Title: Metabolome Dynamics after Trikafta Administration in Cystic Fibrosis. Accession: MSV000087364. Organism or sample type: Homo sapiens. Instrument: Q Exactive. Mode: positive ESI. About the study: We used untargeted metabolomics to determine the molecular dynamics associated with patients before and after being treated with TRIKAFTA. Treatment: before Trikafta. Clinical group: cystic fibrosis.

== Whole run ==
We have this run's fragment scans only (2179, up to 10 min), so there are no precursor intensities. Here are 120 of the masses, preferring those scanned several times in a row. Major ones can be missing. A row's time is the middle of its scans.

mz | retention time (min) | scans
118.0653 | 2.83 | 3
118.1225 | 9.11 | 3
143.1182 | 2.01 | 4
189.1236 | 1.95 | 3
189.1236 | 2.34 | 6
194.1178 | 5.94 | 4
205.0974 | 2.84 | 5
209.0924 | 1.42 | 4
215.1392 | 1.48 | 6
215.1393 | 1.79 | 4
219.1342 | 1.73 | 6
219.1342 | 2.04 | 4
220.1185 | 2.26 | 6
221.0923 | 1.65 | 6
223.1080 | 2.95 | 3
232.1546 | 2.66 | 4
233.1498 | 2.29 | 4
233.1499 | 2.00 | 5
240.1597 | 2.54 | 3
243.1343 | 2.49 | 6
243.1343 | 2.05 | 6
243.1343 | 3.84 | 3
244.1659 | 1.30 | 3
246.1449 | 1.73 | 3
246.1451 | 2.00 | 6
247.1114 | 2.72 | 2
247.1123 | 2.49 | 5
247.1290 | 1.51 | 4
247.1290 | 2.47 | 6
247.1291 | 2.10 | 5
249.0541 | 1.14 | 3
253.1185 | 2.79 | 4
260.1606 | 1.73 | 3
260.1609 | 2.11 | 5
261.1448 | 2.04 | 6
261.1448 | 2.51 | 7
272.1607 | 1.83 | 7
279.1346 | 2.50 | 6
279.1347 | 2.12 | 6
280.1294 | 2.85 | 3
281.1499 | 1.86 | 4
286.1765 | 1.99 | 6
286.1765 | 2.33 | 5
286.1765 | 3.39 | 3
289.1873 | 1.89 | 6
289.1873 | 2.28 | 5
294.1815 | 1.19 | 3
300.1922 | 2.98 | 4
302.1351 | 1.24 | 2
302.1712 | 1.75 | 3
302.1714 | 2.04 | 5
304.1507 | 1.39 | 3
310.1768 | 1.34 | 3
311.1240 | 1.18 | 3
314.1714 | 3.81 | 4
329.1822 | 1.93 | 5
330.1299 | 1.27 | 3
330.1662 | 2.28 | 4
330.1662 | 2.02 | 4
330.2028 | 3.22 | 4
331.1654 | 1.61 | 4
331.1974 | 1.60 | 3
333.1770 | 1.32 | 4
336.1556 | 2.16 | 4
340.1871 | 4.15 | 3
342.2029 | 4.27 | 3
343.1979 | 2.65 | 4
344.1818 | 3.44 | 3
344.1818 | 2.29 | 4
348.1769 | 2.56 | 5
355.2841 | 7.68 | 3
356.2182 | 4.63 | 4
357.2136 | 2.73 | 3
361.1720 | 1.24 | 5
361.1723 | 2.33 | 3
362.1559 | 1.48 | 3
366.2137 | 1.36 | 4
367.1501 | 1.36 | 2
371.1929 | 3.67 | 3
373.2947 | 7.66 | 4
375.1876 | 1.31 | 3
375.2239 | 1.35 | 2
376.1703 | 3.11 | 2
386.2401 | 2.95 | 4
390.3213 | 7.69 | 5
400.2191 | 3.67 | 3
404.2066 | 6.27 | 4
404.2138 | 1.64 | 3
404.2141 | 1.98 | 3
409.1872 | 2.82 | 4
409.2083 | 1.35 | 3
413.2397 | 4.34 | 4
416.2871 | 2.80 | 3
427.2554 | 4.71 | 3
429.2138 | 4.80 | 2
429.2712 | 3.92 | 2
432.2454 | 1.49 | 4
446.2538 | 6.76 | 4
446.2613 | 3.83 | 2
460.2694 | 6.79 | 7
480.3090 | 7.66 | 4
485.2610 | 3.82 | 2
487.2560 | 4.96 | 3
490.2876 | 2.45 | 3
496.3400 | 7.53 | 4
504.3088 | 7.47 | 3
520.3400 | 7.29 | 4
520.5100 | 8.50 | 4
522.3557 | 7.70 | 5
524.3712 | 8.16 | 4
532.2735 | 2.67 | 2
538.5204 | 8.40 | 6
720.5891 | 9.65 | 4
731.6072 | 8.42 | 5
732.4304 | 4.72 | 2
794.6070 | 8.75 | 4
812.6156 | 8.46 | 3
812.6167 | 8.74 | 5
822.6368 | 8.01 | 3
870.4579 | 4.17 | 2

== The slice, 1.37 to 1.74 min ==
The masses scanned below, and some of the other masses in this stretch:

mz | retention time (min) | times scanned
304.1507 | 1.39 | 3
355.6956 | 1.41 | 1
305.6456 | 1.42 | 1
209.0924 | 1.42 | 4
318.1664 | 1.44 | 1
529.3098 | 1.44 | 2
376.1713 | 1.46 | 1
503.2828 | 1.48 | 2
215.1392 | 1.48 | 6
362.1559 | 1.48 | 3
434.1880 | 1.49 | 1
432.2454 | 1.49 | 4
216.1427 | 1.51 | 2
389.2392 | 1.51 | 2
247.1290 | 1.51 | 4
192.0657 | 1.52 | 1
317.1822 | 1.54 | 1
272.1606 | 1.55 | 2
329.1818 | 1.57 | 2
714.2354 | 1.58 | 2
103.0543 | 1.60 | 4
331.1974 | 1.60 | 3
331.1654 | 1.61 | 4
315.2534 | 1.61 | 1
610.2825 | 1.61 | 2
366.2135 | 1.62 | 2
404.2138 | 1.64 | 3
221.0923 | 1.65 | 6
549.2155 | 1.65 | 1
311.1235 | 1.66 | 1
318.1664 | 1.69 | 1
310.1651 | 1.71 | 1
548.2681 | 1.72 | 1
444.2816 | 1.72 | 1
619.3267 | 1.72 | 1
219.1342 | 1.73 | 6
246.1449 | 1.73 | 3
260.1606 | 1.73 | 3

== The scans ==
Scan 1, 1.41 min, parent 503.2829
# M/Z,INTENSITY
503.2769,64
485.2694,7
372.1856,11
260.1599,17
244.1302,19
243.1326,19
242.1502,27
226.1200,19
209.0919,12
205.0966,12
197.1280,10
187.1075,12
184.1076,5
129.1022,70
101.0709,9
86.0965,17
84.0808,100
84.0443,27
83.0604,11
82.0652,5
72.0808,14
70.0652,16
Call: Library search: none. Candidate ion formulas, none certain: C21H39N6O8+ 0.16. Low-mass fragments fit 129.1022 C6H13N2O+, 101.0709 C4H9N2O+, 86.0965 C5H12N+, 84.0808 C5H10N+, 84.0443 C4H6NO+, 83.0604 C4H7N2+, 82.0652 C5H8N+, 72.0808 C4H10N+, 70.0652 C4H8N+.

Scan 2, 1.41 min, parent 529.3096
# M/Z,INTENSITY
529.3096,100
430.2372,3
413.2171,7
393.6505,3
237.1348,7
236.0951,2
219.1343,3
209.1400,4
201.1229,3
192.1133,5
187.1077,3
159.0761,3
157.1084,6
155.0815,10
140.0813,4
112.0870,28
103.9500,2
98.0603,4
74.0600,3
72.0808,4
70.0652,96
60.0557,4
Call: C22H41N8O7+; most likely C22H40N8O7 as [M+H]+. No structure assigned. Estimated probability 0.98.
Assigned peaks: 70.0652 = C4H8N+ | 98.0603 = C5H8NO+ | 112.0870 = C5H10N3+ | 155.0815 = C7H11N2O2+ | 157.1084 = C6H13N4O+ | 192.1133 = C10H14N3O+ | 237.1348 = C11H17N4O2+ | 529.3096 = precursor
Possible structures for C22H40N8O7 [M+H]+ (probability): CC(C)C(NC(=O)C(NC(=O)CNC(=O)C1CCCN1C(=O)C(N)CCCNC(=N)N)C(C)O)C(=O)O (in silico), p=11% | other, p=89%

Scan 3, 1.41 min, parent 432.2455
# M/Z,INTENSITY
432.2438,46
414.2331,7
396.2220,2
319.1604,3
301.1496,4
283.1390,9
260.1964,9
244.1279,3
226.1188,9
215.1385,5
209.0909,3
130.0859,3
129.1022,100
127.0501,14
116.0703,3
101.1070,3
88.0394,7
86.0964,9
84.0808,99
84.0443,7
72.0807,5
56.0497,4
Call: C18H34N5O7+; most likely C18H33N5O7 as [M+H]+. No structure assigned. Estimated probability 0.98. Class: Polypeptides.
Assigned peaks: 56.0497 = C3H6N+ | 72.0807 = C4H10N+ | 84.0443 = C4H6NO+ | 84.0808 = C5H10N+ | 86.0964 = C5H12N+ | 88.0394 = C3H6NO2+ | 127.0501 = C5H7N2O2+ | 129.1022 = C6H13N2O+ | 215.1385 = C10H19N2O3+ | 226.1188 = C10H16N3O3+ | 260.1964 = C12H26N3O3+ | 283.1390 = C12H19N4O4+ | 414.2331 = C18H32N5O6+ (H2O lost) | 432.2438 = precursor

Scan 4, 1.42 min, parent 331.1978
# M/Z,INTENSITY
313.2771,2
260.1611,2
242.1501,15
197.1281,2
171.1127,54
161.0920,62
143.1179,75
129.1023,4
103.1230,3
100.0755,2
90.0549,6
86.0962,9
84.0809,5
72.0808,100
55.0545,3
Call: C14H27N4O5+; most likely C14H26N4O5 as [M+H]+. No structure assigned. Estimated probability 0.99.
Assigned peaks: 72.0808 = C4H10N+ | 84.0809 = C5H10N+ | 86.0962 = C5H12N+ | 90.0549 = C3H8NO2+ | 129.1023 = C6H13N2O+ | 143.1179 = C7H15N2O+ | 161.0920 = C6H13N2O3+ | 171.1127 = C8H15N2O2+ | 242.1501 = C11H20N3O3+ (C3H7NO2 lost)
Possible structures for C14H26N4O5 [M+H]+ (probability): CC(N)C(=O)NC(C(=O)NC(C)C(=O)NC(C)C(=O)O)C(C)C (in silico), p=20% | CC(NC(=O)C(C)NC(=O)C(C)NC(=O)C(N)C(C)C)C(=O)O (in silico), p=3% | other, p=77%

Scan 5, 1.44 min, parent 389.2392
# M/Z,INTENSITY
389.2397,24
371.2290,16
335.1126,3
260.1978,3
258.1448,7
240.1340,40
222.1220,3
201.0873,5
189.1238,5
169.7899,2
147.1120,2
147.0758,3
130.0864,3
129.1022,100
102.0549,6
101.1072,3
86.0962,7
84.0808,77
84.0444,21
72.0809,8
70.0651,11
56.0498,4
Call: [M+H]+ of C17H32N4O6; a weak lead is Glu-Lys-Leu, CC(C)CC(NC(=O)C(CCCCN)NC(=O)C(N)CCC(=O)O)C(=O)O or something close to it. Estimated probability 0.50.
Assigned peaks: 56.0498 = C3H6N+ | 70.0651 = C4H8N+ | 72.0809 = C4H10N+ | 84.0444 = C4H6NO+ | 84.0808 = C5H10N+ | 86.0962 = C5H12N+ | 102.0549 = C4H8NO2+ | 129.1022 = C6H13N2O+ | 189.1238 = C8H17N2O3+ | 201.0873 = C8H13N2O4+ | 240.1340 = C11H18N3O3+ | 258.1448 = C11H20N3O4+ | 371.2290 = C17H31N4O5+ (H2O lost) | 389.2397 = precursor
Possible structures for C17H32N4O6 [M+H]+ (probability): Glu-Lys-Leu, CC(C)CC(NC(=O)C(CCCCN)NC(=O)C(N)CCC(=O)O)C(=O)O, p=15% | Glu-Lys-Ile, CCC(C)C(NC(=O)C(CCCCN)NC(=O)C(N)CCC(=O)O)C(=O)O, p=5% | other, p=80%

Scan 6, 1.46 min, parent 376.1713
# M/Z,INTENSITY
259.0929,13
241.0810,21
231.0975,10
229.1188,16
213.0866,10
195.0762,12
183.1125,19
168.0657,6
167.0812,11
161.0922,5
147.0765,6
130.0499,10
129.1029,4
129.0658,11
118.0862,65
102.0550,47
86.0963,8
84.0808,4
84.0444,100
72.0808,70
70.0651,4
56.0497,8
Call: [M+H]+ of C15H25N3O8; a weak lead is Glu-Glu-Val, CC(C)C(NC(=O)C(CCC(=O)O)NC(=O)C(N)CCC(=O)O)C(=O)O or something close to it. Estimated probability 0.59.
Assigned peaks: 56.0497 = C3H6N+ | 70.0651 = C4H8N+ | 72.0808 = C4H10N+ | 84.0444 = C4H6NO+ | 84.0808 = C5H10N+ | 86.0963 = C5H12N+ | 102.0550 = C4H8NO2+ | 118.0862 = C5H12NO2+ | 129.0658 = C5H9N2O2+ | 129.1029 = C6H13N2O+ | 130.0499 = C5H8NO3+ | 147.0765 = C5H11N2O3+ | 161.0922 = C6H13N2O3+ | 167.0812 = C8H11N2O2+ | 168.0657 = C8H10NO3+ | 183.1125 = C9H15N2O2+ | 195.0762 = C9H11N2O3+ | 213.0866 = C9H13N2O4+ | 229.1188 = C10H17N2O4+ | 231.0975 = C9H15N2O5+ | 241.0810 = C10H13N2O5+ | 259.0929 = C10H15N2O6+

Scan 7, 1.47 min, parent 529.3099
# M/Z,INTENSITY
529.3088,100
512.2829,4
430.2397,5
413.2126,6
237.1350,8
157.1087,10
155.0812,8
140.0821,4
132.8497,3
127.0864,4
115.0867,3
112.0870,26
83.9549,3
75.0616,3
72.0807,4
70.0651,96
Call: C22H41N8O7+; most likely C22H40N8O7 as [M+H]+. No structure assigned. Estimated probability 0.99. Class: Polypeptides.
Assigned peaks: 70.0651 = C4H8N+ | 112.0870 = C5H10N3+ | 127.0864 = C6H11N2O+ | 140.0821 = C6H10N3O+ | 155.0812 = C7H11N2O2+ | 157.1087 = C6H13N4O+ | 237.1350 = C11H17N4O2+ | 413.2126 = C17H29N6O6+ | 430.2397 = C17H32N7O6+ (C5H9NO lost) | 529.3088 = precursor
Possible structures for C22H40N8O7 [M+H]+ (probability): CC(C)C(NC(=O)C(NC(=O)CNC(=O)C1CCCN1C(=O)C(N)CCCNC(=N)N)C(C)O)C(=O)O (in silico), p=11% | other, p=89%

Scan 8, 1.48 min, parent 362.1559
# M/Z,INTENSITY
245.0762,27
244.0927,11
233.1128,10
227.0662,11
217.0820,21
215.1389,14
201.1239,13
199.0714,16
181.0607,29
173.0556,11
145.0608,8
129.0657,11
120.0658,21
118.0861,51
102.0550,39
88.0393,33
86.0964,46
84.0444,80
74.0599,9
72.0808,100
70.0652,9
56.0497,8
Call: C14H24N3O8+; most likely C14H23N3O8 as [M+H]+. No structure assigned. Estimated probability 0.95.
Assigned peaks: 56.0497 = C3H6N+ | 70.0652 = C4H8N+ | 72.0808 = C4H10N+ | 74.0599 = C3H8NO+ | 84.0444 = C4H6NO+ | 86.0964 = C5H12N+ | 88.0393 = C3H6NO2+ | 102.0550 = C4H8NO2+ | 118.0861 = C5H12NO2+ | 120.0658 = C4H10NO3+ | 129.0657 = C5H9N2O2+ | 145.0608 = C5H9N2O3+ | 173.0556 = C6H9N2O4+ | 181.0607 = C8H9N2O3+ | 199.0714 = C8H11N2O4+ | 201.1239 = C9H17N2O3+ | 215.1389 = C10H19N2O3+ | 217.0820 = C8H13N2O5+ | 227.0662 = C9H11N2O5+ | 233.1128 = C9H17N2O5+ | 244.0927 = C9H14N3O5+ | 245.0762 = C9H13N2O6+

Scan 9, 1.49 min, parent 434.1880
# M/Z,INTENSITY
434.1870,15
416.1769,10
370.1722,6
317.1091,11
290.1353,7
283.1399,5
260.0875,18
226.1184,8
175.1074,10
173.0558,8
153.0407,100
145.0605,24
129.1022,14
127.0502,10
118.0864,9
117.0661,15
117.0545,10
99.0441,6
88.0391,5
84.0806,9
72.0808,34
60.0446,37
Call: C16H28N5O9+; most likely C16H27N5O9 as [M+H]+. No structure assigned. Estimated probability 0.85. Class: Polypeptides. This scan alone may not settle the call.
Assigned peaks: 60.0446 = C2H6NO+ | 72.0808 = C4H10N+ | 84.0806 = C5H10N+ | 88.0391 = C3H6NO2+ | 99.0441 = C5H7O2+ | 117.0545 = C5H9O3+ | 117.0661 = C4H9N2O2+ | 118.0864 = C5H12NO2+ | 127.0502 = C5H7N2O2+ | 129.1022 = C6H13N2O+ | 145.0605 = C5H9N2O3+ | 153.0407 = C5H5N4O2+ | 173.0558 = C6H9N2O4+ | 175.1074 = C7H15N2O3+ | 226.1184 = C10H16N3O3+ | 260.0875 = C9H14N3O6+ | 290.1353 = C11H20N3O6+ | 317.1091 = C11H17N4O7+ | 370.1722 = C15H24N5O6+ (CH2O2 + H2O lost) | 416.1769 = C16H26N5O8+ (H2O lost) | 434.1870 = precursor
Possible structures for C16H27N5O9 [M+H]+ (probability): CC(C)C(NC(=O)CNC(=O)C(CC(=O)O)NC(=O)CNC(=O)C(N)CO)C(=O)O (in silico), p=17% | other, p=83%

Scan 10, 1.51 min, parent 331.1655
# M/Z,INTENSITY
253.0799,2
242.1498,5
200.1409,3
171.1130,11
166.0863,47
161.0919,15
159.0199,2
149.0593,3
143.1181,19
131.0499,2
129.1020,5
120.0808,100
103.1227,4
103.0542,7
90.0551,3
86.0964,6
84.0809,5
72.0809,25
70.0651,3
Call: The ion is C18H23N2O4+. Estimated probability 0.99. Class: Carboxylic acids and derivatives.
Assigned peaks: 72.0809 = C4H10N+ | 84.0809 = C5H10N+ | 86.0964 = C5H12N+ | 103.0542 = C8H7+ | 120.0808 = C8H10N+ | 129.1020 = C6H13N2O+ | 143.1181 = C7H15N2O+ | 161.0919 = C6H13N2O3+ | 166.0863 = C9H12NO2+ | 171.1130 = C8H15N2O2+
Possible structures for C9H11NO2 [2M+H]+ (probability): Phenylalanine, NC(Cc1ccccc1)C(=O)O, p=23% | other, p=77%

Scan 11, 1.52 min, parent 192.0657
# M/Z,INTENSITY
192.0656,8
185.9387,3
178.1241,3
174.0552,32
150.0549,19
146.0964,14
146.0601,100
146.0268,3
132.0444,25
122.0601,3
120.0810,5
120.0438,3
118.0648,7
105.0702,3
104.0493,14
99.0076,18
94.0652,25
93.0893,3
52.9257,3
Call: The ion is C10H10NO3+. Estimated probability 1.00.
Assigned peaks: 94.0652 = C6H8N+ (C4H2O3 lost) | 99.0076 = C4H3O3+ (C6H7N lost) | 104.0493 = C7H6N+ (C3H4O3 lost) | 118.0648 = C8H8N+ (C2H2O3 lost) | 120.0810 = C8H10N+ (C2O3 lost) | 132.0444 = C8H6NO+ (C2H4O2 lost) | 146.0601 = C9H8NO+ (CH2O2 lost) | 150.0549 = C8H8NO2+ (C2H2O lost) | 174.0552 = C10H8NO2+ (H2O lost) | 192.0656 = precursor

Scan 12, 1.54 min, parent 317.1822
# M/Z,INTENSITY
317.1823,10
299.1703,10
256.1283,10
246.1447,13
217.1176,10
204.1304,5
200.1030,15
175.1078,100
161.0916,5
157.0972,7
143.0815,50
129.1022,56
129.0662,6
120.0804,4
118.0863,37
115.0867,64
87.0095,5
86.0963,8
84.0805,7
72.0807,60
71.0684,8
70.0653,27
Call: C13H25N4O5+; most likely C13H24N4O5 as [M+H]+. No structure assigned. Estimated probability 1.00. Class: Polypeptides.
Assigned peaks: 70.0653 = C4H8N+ | 72.0807 = C4H10N+ | 84.0805 = C5H10N+ | 86.0963 = C5H12N+ | 115.0867 = C5H11N2O+ | 118.0863 = C5H12NO2+ | 120.0804 = C8H10N+ | 129.0662 = C5H9N2O2+ | 129.1022 = C6H13N2O+ | 143.0815 = C6H11N2O2+ | 157.0972 = C7H13N2O2+ | 161.0916 = C6H13N2O3+ | 175.1078 = C7H15N2O3+ | 200.1030 = C8H14N3O3+ | 217.1176 = C9H17N2O4+ | 246.1447 = C10H20N3O4+ (C3H5NO lost) | 256.1283 = C11H18N3O4+ (C2H7NO lost) | 299.1703 = C13H23N4O4+ (H2O lost) | 317.1823 = precursor
Possible structures for C13H24N4O5 [M+H]+ (probability): CC(N)C(=O)NC(C)C(=O)NCC(=O)NC(C(=O)O)C(C)C (in silico), p=22% | other, p=78%

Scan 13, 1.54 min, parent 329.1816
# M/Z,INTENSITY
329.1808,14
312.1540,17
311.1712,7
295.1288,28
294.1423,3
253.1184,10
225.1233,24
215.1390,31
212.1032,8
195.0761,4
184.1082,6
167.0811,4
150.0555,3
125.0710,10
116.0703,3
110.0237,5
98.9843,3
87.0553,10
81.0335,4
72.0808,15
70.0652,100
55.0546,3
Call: [M+H]+ of C14H24N4O5; probably Asn-Pro-Val, CC(C)C(NC(=O)C1CCCN1C(=O)C(N)CC(N)=O)C(=O)O or a near isomer. Estimated probability 0.71.
Assigned peaks: 70.0652 = C4H8N+ | 72.0808 = C4H10N+ | 81.0335 = C5H5O+ | 87.0553 = C3H7N2O+ | 110.0237 = C5H4NO2+ | 125.0710 = C6H9N2O+ | 184.1082 = C8H14N3O2+ | 195.0761 = C9H11N2O3+ | 212.1032 = C9H14N3O3+ | 215.1390 = C10H19N2O3+ | 225.1233 = C11H17N2O3+ | 253.1184 = C12H17N2O4+ (C2H8N2O lost) | 311.1712 = C14H23N4O4+ (H2O lost) | 329.1808 = precursor

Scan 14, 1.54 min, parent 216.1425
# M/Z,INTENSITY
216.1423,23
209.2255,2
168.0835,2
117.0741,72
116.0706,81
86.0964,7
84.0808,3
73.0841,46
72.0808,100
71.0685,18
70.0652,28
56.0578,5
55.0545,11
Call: [M+H]+ of C10H18N2O3; probably Valylproline, CC(C)C(N)C(=O)N1CCCC1C(=O)O or a near isomer. Estimated probability 0.71. Class: Carboxylic acids and derivatives. The selected precursor is its M+1 isotope peak.

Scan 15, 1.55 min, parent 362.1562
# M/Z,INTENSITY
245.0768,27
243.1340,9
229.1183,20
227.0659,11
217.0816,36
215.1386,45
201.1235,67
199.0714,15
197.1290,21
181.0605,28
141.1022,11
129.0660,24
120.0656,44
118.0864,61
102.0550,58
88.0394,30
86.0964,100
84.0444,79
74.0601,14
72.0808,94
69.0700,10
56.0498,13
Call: C14H24N3O8+; most likely C14H23N3O8 as [M+H]+. No structure assigned. Estimated probability 0.97.
Assigned peaks: 56.0498 = C3H6N+ | 69.0700 = C5H9+ | 72.0808 = C4H10N+ | 74.0601 = C3H8NO+ | 84.0444 = C4H6NO+ | 86.0964 = C5H12N+ | 88.0394 = C3H6NO2+ | 102.0550 = C4H8NO2+ | 118.0864 = C5H12NO2+ | 120.0656 = C4H10NO3+ | 129.0660 = C5H9N2O2+ | 141.1022 = C7H13N2O+ | 181.0605 = C8H9N2O3+ | 197.1290 = C10H17N2O2+ | 199.0714 = C8H11N2O4+ | 201.1235 = C9H17N2O3+ | 215.1386 = C10H19N2O3+ | 217.0816 = C8H13N2O5+ | 227.0659 = C9H11N2O5+ | 229.1183 = C10H17N2O4+ | 243.1340 = C11H19N2O4+ | 245.0768 = C9H13N2O6+

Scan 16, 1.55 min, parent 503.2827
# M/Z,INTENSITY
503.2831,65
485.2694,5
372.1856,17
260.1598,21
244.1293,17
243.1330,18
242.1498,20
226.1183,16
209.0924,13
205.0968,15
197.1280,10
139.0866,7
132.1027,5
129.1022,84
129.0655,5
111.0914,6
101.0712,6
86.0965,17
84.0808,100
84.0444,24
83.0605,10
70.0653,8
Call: C21H39N6O8+; most likely C21H38N6O8 as [M+H]+. No structure assigned. Estimated probability 1.00. Class: Polypeptides.
Assigned peaks: 70.0653 = C4H8N+ | 83.0605 = C4H7N2+ | 84.0444 = C4H6NO+ | 84.0808 = C5H10N+ | 86.0965 = C5H12N+ | 101.0712 = C4H9N2O+ | 111.0914 = C6H11N2+ | 129.0655 = C5H9N2O2+ | 129.1022 = C6H13N2O+ | 132.1027 = C6H14NO2+ | 139.0866 = C7H11N2O+ | 197.1280 = C10H17N2O2+ | 205.0968 = C11H13N2O2+ | 209.0924 = C10H13N2O3+ | 226.1183 = C10H16N3O3+ | 242.1498 = C11H20N3O3+ | 244.1293 = C10H18N3O4+ | 260.1598 = C11H22N3O4+ | 503.2831 = precursor
Possible structures for C21H38N6O8 [M+H]+ (probability): CC(C)CC(NC(=O)C(CCC(N)=O)NC(=O)C(CCCCN)NC(=O)C(N)CC(=O)O)C(=O)O (in silico), p=12% | other, p=88%

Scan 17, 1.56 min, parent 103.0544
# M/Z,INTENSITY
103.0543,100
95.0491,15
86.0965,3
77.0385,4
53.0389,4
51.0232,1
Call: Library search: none. No confident formula. Low-mass fragments fit 77.0385 C6H5+, 51.0232 C4H3+.

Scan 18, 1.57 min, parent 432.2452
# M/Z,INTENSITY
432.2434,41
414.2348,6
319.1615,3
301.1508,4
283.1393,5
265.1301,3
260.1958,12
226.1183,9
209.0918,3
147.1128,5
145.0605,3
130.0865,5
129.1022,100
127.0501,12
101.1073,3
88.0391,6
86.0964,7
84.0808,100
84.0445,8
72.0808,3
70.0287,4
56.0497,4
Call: C18H34N5O7+; most likely C18H33N5O7 as [M+H]+. No structure assigned. Estimated probability 0.98. Class: Polypeptides.
Assigned peaks: 56.0497 = C3H6N+ | 84.0445 = C4H6NO+ | 84.0808 = C5H10N+ | 86.0964 = C5H12N+ | 88.0391 = C3H6NO2+ | 127.0501 = C5H7N2O2+ | 129.1022 = C6H13N2O+ | 130.0865 = C6H12NO2+ | 147.1128 = C6H15N2O2+ | 226.1183 = C10H16N3O3+ | 260.1958 = C12H26N3O3+ | 283.1393 = C12H19N4O4+ | 301.1508 = C12H21N4O5+ | 414.2348 = C18H32N5O6+ (H2O lost) | 432.2434 = precursor

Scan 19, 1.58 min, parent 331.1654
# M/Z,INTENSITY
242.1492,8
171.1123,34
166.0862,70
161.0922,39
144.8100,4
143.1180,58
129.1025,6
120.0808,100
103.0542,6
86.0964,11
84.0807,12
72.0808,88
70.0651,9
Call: The ion is C18H23N2O4+. Estimated probability 0.99. Class: Carboxylic acids and derivatives.
Assigned peaks: 70.0651 = C4H8N+ | 72.0808 = C4H10N+ | 84.0807 = C5H10N+ | 86.0964 = C5H12N+ | 103.0542 = C8H7+ | 120.0808 = C8H10N+ | 129.1025 = C6H13N2O+ | 143.1180 = C7H15N2O+ | 161.0922 = C6H13N2O3+ | 166.0862 = C9H12NO2+ | 171.1123 = C8H15N2O2+

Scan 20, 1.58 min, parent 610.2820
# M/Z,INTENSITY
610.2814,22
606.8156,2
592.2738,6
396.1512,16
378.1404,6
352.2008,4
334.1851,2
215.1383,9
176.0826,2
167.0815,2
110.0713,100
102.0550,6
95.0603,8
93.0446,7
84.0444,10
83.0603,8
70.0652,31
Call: C26H40N7O10+; most likely C26H39N7O10 as [M+H]+. No structure assigned. Estimated probability 0.97. Class: Polypeptides.
Assigned peaks: 70.0652 = C4H8N+ | 83.0603 = C4H7N2+ | 84.0444 = C4H6NO+ | 93.0446 = C5H5N2+ | 95.0603 = C5H7N2+ | 102.0550 = C4H8NO2+ | 110.0713 = C5H8N3+ | 215.1383 = C10H19N2O3+ | 396.1512 = C16H22N5O7+ | 592.2738 = C26H38N7O9+ (H2O lost) | 610.2814 = precursor
Possible structures for C26H39N7O10 [M+H]+ (probability): CC(C)C(NC(=O)C1CCCN1C(=O)C(Cc1cnc[nH]1)NC(=O)C(CCC(=O)O)NC(=O)C(N)CCC(=O)O)C(=O)O (in silico), p=20% | other, p=80%

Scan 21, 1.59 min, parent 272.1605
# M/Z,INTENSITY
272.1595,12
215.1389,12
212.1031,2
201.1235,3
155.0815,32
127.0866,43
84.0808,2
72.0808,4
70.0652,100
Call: [M+H]+ of C12H21N3O4; a weak lead is Gly-Pro-Val, CC(C)C(NC(=O)C1CCCN1C(=O)CN)C(=O)O or something close to it. Estimated probability 0.68. Class: Polypeptides.
Assigned peaks: 70.0652 = C4H8N+ | 127.0866 = C6H11N2O+ | 155.0815 = C7H11N2O2+ | 215.1389 = C10H19N2O3+ (C2H3NO lost) | 272.1595 = precursor

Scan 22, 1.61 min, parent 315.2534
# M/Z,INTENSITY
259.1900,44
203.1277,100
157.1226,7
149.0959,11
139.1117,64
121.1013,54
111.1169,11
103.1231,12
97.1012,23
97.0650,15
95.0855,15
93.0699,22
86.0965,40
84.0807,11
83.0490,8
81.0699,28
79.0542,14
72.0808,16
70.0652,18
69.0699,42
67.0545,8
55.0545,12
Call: [M+H]+, C18H34O4, CCCCOC(=O)CCCCCCCCC(=O)OCCCC, Dibutyl sebacate [level 2]. Class: Lipids and lipid-like molecules / Fatty Acyls.
Assigned peaks: 55.0545 = C4H7+ | 67.0545 = C5H7+ | 69.0699 = C5H9+ | 79.0542 = C6H7+ | 81.0699 = C6H9+ | 83.0490 = C5H7O+ | 93.0699 = C7H9+ | 95.0855 = C7H11+ | 97.0650 = C6H9O+ | 97.1012 = C7H13+ | 111.1169 = C8H15+ | 121.1013 = C9H13+ | 139.1117 = C9H15O+ | 149.0959 = C10H13O+ | 157.1226 = C9H17O2+ from *CCCCC(=O)OCCCC | 203.1277 = C10H19O4+ | 259.1900 = C14H27O4+ from *OC(=O)CCCCCCCCC(=O)OCCCC

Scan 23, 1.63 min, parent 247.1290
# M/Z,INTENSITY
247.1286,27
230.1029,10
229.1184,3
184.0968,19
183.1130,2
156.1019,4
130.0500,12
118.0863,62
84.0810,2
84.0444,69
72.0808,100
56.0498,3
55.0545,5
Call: [M+H]+ of C10H18N2O5, probably gamma-glutamylvaline, CC(C)C(NC(=O)CCC(N)C(=O)O)C(=O)O. Estimated probability 0.71. Class: Carboxylic acids and derivatives.
Assigned peaks: 55.0545 = C4H7+ | 72.0808 = C4H10N+ valine immonium | 84.0444 = C4H6NO+ | 118.0863 = C5H12NO2+ from *NC(C(=O)O)C(C)C | 130.0500 = C5H8NO3+ from *C(=O)CCC(N)C(=O)O | 184.0968 = C9H14NO3+ (CH5NO2 lost) | 230.1029 = C10H16NO5+ (NH3 lost) | 247.1286 = precursor
Possible structures for C10H18N2O5 [M+H]+ (probability): gamma-glutamylvaline, CC(C)C(NC(=O)CCC(N)C(=O)O)C(=O)O, p=71% | 2-amino-5-[[(1S)-1-carboxybutyl]amino]-5-oxopentanoic acid, CCCC(NC(=O)CCC(N)C(=O)O)C(=O)O, p=4% | other, p=25%

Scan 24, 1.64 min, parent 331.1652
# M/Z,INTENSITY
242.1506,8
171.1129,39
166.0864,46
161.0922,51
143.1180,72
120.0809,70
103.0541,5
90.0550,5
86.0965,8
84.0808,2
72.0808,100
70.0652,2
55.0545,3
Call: The ion is C18H23N2O4+. Estimated probability 0.99. Class: Carboxylic acids and derivatives.
Assigned peaks: 72.0808 = C4H10N+ | 86.0965 = C5H12N+ | 90.0550 = C3H8NO2+ | 103.0541 = C8H7+ | 120.0809 = C8H10N+ | 143.1180 = C7H15N2O+ | 161.0922 = C6H13N2O3+ | 166.0864 = C9H12NO2+ | 171.1129 = C8H15N2O2+
Possible structures for C9H11NO2 [2M+H]+ (probability): Phenylalanine, NC(Cc1ccccc1)C(=O)O, p=23% | other, p=77%

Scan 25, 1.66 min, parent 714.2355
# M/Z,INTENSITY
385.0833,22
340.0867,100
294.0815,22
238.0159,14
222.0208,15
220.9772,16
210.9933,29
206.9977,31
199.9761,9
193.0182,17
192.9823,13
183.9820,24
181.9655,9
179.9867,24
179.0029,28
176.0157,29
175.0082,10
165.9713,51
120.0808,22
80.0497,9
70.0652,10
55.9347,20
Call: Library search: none. No confident formula. Low-mass fragments fit 120.0808 C8H10N+, 80.0497 C5H6N+, 70.0652 C4H8N+.

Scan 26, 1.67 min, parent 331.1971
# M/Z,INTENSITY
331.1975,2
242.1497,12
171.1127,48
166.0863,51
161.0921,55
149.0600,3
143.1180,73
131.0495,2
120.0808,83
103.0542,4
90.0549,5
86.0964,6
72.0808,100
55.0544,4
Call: Ion formula probably C14H27N4O5+. Estimated probability 0.54.
Assigned peaks: 72.0808 = C4H10N+ | 86.0964 = C5H12N+ | 90.0549 = C3H8NO2+ | 103.0542 = C8H7+ | 120.0808 = C8H10N+ | 143.1180 = C7H15N2O+ | 161.0921 = C6H13N2O3+ | 166.0863 = C9H12NO2+ | 171.1127 = C8H15N2O2+ | 242.1497 = C11H20N3O3+ (C3H7NO2 lost) | 331.1975 = precursor

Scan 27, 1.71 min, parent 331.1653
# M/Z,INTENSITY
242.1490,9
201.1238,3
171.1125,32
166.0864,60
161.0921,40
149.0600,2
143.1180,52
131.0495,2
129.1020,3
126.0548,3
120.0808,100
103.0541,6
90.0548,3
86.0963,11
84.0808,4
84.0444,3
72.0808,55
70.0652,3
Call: The ion is C18H23N2O4+. Estimated probability 0.99.
Assigned peaks: 72.0808 = C4H10N+ | 84.0808 = C5H10N+ | 86.0963 = C5H12N+ | 103.0541 = C8H7+ | 120.0808 = C8H10N+ | 143.1180 = C7H15N2O+ | 161.0921 = C6H13N2O3+ | 166.0864 = C9H12NO2+ | 171.1125 = C8H15N2O2+

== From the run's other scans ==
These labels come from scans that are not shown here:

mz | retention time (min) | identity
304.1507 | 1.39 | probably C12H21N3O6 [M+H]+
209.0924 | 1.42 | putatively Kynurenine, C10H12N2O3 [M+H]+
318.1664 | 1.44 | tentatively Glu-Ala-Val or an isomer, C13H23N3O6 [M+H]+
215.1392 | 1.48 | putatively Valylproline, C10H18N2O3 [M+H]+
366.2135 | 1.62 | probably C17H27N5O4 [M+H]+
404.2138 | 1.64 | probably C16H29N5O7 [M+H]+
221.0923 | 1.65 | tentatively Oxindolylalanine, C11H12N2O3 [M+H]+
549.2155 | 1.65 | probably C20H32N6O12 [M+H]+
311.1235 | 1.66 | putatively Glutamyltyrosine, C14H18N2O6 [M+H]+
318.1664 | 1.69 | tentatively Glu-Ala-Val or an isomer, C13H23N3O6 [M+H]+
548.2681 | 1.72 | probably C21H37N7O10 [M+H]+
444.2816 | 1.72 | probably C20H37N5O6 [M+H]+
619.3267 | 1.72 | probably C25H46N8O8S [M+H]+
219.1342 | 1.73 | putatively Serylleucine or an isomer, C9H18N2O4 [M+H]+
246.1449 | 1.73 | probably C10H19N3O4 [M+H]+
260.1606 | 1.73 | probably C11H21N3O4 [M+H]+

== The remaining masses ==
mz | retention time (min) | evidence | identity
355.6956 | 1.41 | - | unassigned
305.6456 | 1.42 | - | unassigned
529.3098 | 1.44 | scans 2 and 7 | probably C22H40N8O7 [M+H]+
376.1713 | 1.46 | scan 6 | tentatively Glu-Glu-Val or an isomer, C15H25N3O8 [M+H]+
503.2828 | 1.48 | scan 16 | probably C21H38N6O8 [M+H]+
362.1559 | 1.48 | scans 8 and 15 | probably C14H23N3O8 [M+H]+
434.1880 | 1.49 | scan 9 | probably C16H27N5O9 [M+H]+
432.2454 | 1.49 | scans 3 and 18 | probably C18H33N5O7 [M+H]+
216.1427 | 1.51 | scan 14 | perhaps an isotope peak of C10H19N2O3+
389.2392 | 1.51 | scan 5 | tentatively Glu-Lys-Leu or an isomer, C17H32N4O6 [M+H]+
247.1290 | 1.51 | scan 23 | likely gamma-glutamylvaline, C10H18N2O5 [M+H]+
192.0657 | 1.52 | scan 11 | C10H10NO3+
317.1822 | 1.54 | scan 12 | probably C13H24N4O5 [M+H]+
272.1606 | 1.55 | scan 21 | tentatively Gly-Pro-Val or an isomer, C12H21N3O4 [M+H]+
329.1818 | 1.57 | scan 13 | likely Asn-Pro-Val or an isomer, C14H24N4O5 [M+H]+
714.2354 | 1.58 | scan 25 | unassigned
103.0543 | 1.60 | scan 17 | unassigned
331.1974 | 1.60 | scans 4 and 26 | probably C14H26N4O5 [M+H]+
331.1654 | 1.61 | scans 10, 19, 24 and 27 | C18H23N2O4+
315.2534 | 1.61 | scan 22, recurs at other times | putatively Dibutyl sebacate, C18H34O4 [M+H]+, usually a lab contaminant (perhaps background, or a peak's tail)
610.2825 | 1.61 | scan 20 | probably C26H39N7O10 [M+H]+
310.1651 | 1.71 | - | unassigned